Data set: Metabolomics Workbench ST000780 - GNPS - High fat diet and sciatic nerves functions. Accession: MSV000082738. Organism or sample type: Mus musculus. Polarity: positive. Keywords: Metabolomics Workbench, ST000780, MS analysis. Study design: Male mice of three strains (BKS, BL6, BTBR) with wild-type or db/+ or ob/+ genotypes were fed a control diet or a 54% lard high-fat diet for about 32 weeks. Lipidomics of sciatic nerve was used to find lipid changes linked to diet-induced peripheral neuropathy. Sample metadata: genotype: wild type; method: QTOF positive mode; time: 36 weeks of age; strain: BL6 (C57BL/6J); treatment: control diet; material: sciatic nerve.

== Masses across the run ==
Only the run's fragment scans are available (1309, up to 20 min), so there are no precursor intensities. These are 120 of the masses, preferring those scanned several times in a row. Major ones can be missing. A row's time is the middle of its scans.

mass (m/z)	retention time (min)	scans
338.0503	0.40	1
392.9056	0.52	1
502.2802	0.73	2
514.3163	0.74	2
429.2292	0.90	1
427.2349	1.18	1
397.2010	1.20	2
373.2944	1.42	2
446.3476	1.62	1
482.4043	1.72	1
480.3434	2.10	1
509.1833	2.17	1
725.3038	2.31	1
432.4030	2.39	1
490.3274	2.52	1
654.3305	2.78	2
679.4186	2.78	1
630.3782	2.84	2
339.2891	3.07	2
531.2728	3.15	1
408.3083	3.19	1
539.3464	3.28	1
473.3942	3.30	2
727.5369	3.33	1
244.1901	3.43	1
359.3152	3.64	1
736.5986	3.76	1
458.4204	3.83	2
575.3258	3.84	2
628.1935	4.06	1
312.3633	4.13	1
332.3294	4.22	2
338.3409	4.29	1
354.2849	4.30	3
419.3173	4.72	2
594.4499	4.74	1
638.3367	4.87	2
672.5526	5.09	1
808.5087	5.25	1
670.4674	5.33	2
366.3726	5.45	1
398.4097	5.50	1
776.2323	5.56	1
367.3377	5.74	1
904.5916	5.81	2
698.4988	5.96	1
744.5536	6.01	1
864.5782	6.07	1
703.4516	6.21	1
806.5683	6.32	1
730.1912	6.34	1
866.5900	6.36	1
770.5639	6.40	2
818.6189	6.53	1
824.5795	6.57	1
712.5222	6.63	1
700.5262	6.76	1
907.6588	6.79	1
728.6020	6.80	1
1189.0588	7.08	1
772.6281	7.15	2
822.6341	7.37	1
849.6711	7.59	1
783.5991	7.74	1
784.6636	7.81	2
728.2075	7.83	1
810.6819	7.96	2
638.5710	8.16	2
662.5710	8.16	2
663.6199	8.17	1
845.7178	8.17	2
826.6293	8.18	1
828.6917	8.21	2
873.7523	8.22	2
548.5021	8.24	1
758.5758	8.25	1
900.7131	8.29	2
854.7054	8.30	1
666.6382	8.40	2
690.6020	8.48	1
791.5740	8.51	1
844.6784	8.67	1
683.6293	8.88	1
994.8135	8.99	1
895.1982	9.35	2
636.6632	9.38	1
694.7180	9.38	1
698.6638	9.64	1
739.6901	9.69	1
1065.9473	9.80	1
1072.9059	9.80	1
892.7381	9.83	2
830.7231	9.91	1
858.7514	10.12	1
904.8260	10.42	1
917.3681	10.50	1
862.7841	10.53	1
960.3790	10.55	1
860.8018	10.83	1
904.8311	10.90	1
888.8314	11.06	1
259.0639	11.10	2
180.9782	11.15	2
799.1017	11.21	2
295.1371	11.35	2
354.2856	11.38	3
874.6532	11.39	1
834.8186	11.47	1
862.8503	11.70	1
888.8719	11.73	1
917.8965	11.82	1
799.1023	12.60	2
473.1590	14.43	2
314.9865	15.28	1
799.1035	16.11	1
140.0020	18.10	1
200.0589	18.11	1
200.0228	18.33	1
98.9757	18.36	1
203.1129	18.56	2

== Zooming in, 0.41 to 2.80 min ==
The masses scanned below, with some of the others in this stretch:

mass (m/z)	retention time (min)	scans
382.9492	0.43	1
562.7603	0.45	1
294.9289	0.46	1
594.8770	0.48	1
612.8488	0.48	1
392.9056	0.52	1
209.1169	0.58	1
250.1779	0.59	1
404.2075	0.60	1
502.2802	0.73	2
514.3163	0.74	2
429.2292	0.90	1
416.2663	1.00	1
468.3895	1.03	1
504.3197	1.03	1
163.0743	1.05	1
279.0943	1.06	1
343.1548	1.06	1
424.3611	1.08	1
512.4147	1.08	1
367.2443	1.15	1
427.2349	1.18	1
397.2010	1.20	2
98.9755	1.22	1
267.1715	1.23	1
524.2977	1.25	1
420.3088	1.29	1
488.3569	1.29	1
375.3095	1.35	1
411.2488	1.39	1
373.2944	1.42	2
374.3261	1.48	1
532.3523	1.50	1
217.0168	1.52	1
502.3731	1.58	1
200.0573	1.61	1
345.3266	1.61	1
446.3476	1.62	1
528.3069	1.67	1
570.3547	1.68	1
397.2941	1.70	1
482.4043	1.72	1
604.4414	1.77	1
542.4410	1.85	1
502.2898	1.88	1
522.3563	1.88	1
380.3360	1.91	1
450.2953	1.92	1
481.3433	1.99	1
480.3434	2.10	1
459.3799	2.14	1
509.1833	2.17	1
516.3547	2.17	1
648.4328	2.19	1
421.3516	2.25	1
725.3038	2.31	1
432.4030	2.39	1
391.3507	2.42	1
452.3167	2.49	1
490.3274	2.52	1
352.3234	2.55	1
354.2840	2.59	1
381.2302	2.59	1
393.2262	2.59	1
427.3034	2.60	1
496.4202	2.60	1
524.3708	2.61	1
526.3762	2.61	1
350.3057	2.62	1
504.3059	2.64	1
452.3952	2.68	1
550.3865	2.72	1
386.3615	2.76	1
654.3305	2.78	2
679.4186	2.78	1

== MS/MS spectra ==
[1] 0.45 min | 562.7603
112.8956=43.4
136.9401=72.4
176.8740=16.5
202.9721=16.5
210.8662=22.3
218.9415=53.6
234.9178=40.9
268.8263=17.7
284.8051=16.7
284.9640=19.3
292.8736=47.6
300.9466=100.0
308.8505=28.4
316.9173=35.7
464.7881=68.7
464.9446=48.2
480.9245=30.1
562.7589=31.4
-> Reads as inorganic or metal-containing ion. (p = 0.80)

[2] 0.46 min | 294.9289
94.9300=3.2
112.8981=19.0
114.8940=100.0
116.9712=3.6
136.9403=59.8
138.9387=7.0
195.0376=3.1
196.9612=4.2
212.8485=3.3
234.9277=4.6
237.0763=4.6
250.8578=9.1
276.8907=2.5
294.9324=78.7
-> Reads as inorganic or metal-containing ion. (p = 0.80)

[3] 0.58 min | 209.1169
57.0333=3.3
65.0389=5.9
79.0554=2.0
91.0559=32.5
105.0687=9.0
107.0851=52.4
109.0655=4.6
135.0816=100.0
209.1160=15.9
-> Ion formula C12H17O3+; adduct and structure open. (p = 1.00).
Annotated peaks: 209.1160 precursor; 135.0816 C9H11O+ (C3H6O2 lost); 109.0655 C7H9O+; 107.0851 C8H11+; 65.0389 C5H5+

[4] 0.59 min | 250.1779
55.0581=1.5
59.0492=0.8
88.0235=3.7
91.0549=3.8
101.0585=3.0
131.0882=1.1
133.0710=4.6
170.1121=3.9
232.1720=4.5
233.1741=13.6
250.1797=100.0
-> Ion formula C13H25NNaO2+; adduct and structure open. Another ion of the same compound would help confirm this.

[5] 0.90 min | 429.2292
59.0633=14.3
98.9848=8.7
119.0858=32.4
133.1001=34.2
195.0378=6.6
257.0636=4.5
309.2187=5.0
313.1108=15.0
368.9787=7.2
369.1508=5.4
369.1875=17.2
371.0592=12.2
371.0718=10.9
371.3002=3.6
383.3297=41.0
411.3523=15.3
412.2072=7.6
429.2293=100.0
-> Tentative composition C25H33O6+. This scan alone may not settle the call.

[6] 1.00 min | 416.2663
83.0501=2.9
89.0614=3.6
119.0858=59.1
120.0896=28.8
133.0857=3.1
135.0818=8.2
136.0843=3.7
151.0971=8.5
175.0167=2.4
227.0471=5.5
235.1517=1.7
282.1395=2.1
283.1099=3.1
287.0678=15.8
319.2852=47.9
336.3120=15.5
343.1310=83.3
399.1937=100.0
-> Tentative composition C18H42NO7S+. The call may need more than this one scan. Much of the strong signal is not assigned to this ion.

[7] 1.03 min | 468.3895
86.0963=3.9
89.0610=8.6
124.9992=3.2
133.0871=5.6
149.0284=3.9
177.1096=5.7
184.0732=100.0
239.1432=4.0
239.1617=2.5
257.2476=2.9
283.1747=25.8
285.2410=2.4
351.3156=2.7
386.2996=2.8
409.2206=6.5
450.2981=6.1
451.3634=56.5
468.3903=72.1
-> Mass differences fit NH3 to 451.3634. By mass alone: 133.0871 C6H13O3+, 89.0610 C4H9O2+.

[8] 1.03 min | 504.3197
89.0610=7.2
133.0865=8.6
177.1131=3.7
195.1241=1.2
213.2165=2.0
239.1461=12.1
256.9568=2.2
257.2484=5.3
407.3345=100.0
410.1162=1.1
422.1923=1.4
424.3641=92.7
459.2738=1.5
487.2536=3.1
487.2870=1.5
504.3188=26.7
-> Mass differences fit SO3 to 424.3641. By mass alone: 89.0610 C4H9O2+.

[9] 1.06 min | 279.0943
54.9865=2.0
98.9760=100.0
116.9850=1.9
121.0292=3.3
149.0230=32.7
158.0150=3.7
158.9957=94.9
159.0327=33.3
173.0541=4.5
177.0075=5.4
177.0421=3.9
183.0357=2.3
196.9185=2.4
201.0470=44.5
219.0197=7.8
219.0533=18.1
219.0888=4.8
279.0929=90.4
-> Ion formula C18H16OP+; adduct and structure open. Much of the strong signal is not assigned to this ion.

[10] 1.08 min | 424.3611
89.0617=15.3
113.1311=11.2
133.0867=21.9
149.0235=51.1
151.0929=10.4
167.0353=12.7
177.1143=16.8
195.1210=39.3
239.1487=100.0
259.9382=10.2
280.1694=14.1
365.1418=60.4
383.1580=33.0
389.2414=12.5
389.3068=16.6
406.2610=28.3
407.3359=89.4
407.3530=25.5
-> Tentatively Laureth-5, CCCCCCCCCCCCOCCOCCOCCOCCOCCO or a related isomer (C22H46O6, [M+NH4]+).

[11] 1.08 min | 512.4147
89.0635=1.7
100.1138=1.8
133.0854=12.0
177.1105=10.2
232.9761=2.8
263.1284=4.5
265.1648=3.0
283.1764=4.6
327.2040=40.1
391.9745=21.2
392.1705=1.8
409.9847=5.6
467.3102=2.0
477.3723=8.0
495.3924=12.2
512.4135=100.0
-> Tentative composition C26H58NO8+. The call may need more than this one scan. (p = 0.73).
Annotated peaks: 512.4135 precursor; 495.3924 C26H55O8+ (NH3 lost); 327.2040 C14H31O8+; 283.1764 C12H27O7+; 265.1648 C12H25O6+; 133.0854 C6H13O3+
Structure candidates for C26H54O8 [M+NH4]+, most likely first: Dodecylheptaglycol, CCCCCCCCCCCCOCCOCCOCCOCCOCCOCCOCCO 39%; not listed 61%

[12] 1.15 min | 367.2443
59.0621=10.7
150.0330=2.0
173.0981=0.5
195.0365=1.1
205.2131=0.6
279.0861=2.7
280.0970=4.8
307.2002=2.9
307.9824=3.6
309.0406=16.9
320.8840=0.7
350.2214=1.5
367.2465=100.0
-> Tentative composition C19H36NaO5+. Another ion of the same compound would help confirm this.

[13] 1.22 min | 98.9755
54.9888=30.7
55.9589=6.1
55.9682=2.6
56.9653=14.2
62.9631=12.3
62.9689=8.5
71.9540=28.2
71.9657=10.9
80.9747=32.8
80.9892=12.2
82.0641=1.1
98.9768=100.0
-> Reads as inorganic or metal-containing ion. (p = 0.80)

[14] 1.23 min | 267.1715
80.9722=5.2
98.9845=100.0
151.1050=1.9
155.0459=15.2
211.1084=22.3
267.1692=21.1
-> Ranked ion formulas (unconfirmed): C12H28O4P+ 0.10. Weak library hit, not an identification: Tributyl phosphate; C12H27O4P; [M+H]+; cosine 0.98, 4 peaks.

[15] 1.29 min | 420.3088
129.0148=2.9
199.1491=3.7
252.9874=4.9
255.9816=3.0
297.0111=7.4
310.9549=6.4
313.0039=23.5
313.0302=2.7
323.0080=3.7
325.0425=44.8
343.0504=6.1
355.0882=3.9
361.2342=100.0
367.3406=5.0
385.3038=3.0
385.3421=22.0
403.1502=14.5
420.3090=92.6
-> Tentative composition C23H43NNaO4+. This scan alone may not settle the call.

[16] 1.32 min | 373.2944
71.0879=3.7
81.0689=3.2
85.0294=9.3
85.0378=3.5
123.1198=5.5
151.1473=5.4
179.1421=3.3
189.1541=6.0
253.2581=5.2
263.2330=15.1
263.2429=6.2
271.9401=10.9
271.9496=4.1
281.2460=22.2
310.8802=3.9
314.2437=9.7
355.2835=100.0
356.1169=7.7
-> Ion formula C21H41O5+; adduct and structure open. Another ion of the same compound would help confirm this. (p = 0.93).
Annotated peaks: 355.2835 C21H39O4+ (H2O lost); 85.0294 C4H5O2+

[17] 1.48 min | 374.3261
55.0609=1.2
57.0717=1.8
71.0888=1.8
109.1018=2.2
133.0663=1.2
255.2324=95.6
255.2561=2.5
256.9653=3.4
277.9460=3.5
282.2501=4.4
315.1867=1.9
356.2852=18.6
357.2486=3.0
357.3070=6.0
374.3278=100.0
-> Ranked ion formulas (unconfirmed): C21H44NO4+ 0.47.

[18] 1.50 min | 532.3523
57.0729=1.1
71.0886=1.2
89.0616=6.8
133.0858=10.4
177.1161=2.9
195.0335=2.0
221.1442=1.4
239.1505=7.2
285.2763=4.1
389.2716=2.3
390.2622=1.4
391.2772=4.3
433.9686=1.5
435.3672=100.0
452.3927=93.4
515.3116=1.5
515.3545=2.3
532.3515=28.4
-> Tentatively CCCCCCCCCCCCCCOCCOCCOCCOCCOCCOS(=O)(=O)O or a related isomer (C24H50O9S, [M+NH4]+). (p = 0.55).
Annotated peaks: 532.3515 precursor; 435.3672 C24H51O6+ (H3NO3S lost); 239.1505 C10H23O6+; 133.0858 C6H13O3+

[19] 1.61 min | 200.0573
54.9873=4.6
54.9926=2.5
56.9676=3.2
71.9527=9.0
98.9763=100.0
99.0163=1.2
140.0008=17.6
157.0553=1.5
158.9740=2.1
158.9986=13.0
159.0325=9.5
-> Likely calcium adduct ion: CaC7H14NO3+. (p = 0.58)

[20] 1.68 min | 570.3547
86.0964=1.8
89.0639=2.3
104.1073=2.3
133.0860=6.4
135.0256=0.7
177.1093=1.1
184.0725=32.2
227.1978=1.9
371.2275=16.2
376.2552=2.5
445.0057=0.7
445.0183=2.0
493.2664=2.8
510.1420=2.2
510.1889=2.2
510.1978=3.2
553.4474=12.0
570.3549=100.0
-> Level 3: LPC 22:5 | C30H52NO7P | [M+H]+. The chain is known only by its carbons and double bonds.
Annotated peaks: 570.3549 precursor; 184.0725 C5H15NO4P+; 104.1073 C5H14NO+; 86.0964 C5H12N+

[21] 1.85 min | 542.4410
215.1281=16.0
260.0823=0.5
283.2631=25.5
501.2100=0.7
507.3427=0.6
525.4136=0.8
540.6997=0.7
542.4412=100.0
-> Ranked ion formulas (unconfirmed): C31H60NO6+ 0.84. Assuming C31H60NO6+: assigned product ions: 283.2631 C18H35O2+, 215.1281 C11H19O4+.

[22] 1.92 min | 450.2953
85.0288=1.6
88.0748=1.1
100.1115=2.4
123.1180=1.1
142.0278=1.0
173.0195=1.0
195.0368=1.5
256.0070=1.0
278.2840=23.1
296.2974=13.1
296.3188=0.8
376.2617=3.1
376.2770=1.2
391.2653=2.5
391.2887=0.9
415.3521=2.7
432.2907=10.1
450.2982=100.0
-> Ion formula C22H45NO6P+; adduct and structure open. (p = 1.00).
Annotated peaks: 450.2982 precursor; 432.2907 C22H43NO5P+ (H2O lost); 376.2617 C19H39NO4P+ (C3H6O2 lost); 296.2974 C19H38NO+; 278.2840 C19H36N+; 142.0278 C2H9NO4P+; 123.1180 C9H15+; 100.1115 C6H14N+; 88.0748 C4H10NO+; 85.0288 C4H5O2+

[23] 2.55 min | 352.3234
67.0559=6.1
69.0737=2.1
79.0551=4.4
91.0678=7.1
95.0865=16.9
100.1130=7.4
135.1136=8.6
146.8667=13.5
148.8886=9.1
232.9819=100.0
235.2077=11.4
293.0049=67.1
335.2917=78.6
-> By mass alone: 100.1130 C6H14N+, 95.0865 C7H11+.

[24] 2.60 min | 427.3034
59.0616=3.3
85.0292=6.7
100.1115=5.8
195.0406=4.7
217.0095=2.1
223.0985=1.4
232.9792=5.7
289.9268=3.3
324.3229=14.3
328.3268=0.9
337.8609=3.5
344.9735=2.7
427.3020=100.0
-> Ion formula C22H44NaO6+; adduct and structure open. Another ion of the same compound would help confirm this.

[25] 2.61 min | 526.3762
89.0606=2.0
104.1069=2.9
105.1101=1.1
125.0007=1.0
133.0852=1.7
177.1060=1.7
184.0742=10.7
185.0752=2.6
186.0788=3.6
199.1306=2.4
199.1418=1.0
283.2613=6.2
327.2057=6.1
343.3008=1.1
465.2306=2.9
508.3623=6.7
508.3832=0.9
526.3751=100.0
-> Ion formula C26H55NO7P+; adduct and structure open. What was isolated is the M+2 isotope of that ion.

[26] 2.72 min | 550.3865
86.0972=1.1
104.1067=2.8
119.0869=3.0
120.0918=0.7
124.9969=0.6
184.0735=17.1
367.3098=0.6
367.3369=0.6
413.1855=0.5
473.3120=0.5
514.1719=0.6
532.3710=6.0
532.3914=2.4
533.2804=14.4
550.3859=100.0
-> Lipid: LPC 20:1 (C28H56NO7P, [M+H]+).
Annotated peaks: 550.3859 precursor; 184.0735 C5H15NO4P+; 119.0869 C9H11+; 104.1067 C5H14NO+; 86.0972 C5H12N+

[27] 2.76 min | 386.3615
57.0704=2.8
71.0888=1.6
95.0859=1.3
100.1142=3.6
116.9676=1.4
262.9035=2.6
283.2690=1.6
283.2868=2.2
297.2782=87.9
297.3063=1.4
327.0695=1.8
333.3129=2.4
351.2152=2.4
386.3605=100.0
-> Ranked ion formulas (unconfirmed): C23H48NO3+ 0.76. Top candidate: [M+H]+ of C23H47NO3.

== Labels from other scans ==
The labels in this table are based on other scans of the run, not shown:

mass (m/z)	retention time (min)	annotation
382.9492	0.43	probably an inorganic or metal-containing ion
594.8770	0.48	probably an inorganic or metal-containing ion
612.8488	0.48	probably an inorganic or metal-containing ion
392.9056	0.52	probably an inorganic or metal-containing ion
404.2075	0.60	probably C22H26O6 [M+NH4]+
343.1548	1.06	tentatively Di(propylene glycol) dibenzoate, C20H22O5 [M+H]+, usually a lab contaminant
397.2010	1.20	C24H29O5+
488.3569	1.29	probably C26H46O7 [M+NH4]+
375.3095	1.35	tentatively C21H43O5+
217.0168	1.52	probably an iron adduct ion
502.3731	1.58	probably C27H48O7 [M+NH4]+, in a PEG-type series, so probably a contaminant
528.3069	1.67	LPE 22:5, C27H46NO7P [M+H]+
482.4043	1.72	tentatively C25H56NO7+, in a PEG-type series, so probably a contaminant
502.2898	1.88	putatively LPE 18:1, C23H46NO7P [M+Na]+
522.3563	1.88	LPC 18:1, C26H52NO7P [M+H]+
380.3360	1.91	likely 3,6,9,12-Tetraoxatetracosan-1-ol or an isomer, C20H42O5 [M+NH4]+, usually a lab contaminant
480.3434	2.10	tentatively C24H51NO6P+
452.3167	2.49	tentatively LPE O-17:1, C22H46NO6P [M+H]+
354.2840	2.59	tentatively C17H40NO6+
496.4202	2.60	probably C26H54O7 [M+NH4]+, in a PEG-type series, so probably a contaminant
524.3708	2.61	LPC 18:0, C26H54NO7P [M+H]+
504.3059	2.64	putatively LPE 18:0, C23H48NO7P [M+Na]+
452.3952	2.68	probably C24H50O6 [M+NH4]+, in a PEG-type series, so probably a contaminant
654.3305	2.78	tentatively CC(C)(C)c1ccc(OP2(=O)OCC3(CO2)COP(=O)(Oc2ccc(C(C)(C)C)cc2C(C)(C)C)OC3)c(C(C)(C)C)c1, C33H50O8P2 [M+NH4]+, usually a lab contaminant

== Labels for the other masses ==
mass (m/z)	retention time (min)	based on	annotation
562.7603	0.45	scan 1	probably an inorganic or metal-containing ion
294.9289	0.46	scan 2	probably an inorganic or metal-containing ion
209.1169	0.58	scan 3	C12H17O3+
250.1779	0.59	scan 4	probably C13H25NNaO2+
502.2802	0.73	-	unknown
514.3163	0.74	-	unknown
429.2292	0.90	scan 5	tentatively C25H33O6+
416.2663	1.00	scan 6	tentatively C18H42NO7S+ (the spectrum may be mixed)
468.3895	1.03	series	probably a PEG-type polymer or detergent, in a series 44.026 Da apart in neutral mass
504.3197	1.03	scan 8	unknown
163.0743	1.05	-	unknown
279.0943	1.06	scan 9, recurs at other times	probably C18H16OP+ (the spectrum may be mixed) (perhaps background, or a peak's tail)
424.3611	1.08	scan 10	tentatively Laureth-5 or an isomer, C22H46O6 [M+NH4]+, usually a lab contaminant
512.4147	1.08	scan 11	tentatively C26H58NO8+, in a PEG-type series, so probably a contaminant
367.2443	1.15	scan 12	tentatively C19H36NaO5+
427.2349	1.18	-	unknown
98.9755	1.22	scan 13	probably an inorganic or metal-containing ion
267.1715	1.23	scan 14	unknown
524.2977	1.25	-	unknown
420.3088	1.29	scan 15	tentatively C23H43NNaO4+
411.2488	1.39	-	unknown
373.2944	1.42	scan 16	probably C21H41O5+
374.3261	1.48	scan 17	unknown
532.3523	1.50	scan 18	tentatively CCCCCCCCCCCCCCOCCOCCOCCOCCOCCOS(=O)(=O)O or an isomer, C24H50O9S [M+NH4]+, usually a lab contaminant
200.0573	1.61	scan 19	probably a calcium adduct ion
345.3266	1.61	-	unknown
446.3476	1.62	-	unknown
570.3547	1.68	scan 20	LPC 22:5, C30H52NO7P [M+H]+
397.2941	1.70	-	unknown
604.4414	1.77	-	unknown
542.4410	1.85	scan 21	unknown
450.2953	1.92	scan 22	C22H45NO6P+
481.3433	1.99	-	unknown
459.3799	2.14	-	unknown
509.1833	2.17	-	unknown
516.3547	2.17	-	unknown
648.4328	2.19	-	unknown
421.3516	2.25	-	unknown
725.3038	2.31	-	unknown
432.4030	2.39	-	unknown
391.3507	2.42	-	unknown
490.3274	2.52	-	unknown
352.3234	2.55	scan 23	unknown
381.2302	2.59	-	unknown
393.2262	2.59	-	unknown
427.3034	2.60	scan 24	probably C22H44NaO6+
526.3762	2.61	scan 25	perhaps an isotope peak of C26H55NO7P+
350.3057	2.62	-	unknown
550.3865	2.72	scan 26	LPC 20:1, C28H56NO7P [M+H]+
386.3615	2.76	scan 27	unknown
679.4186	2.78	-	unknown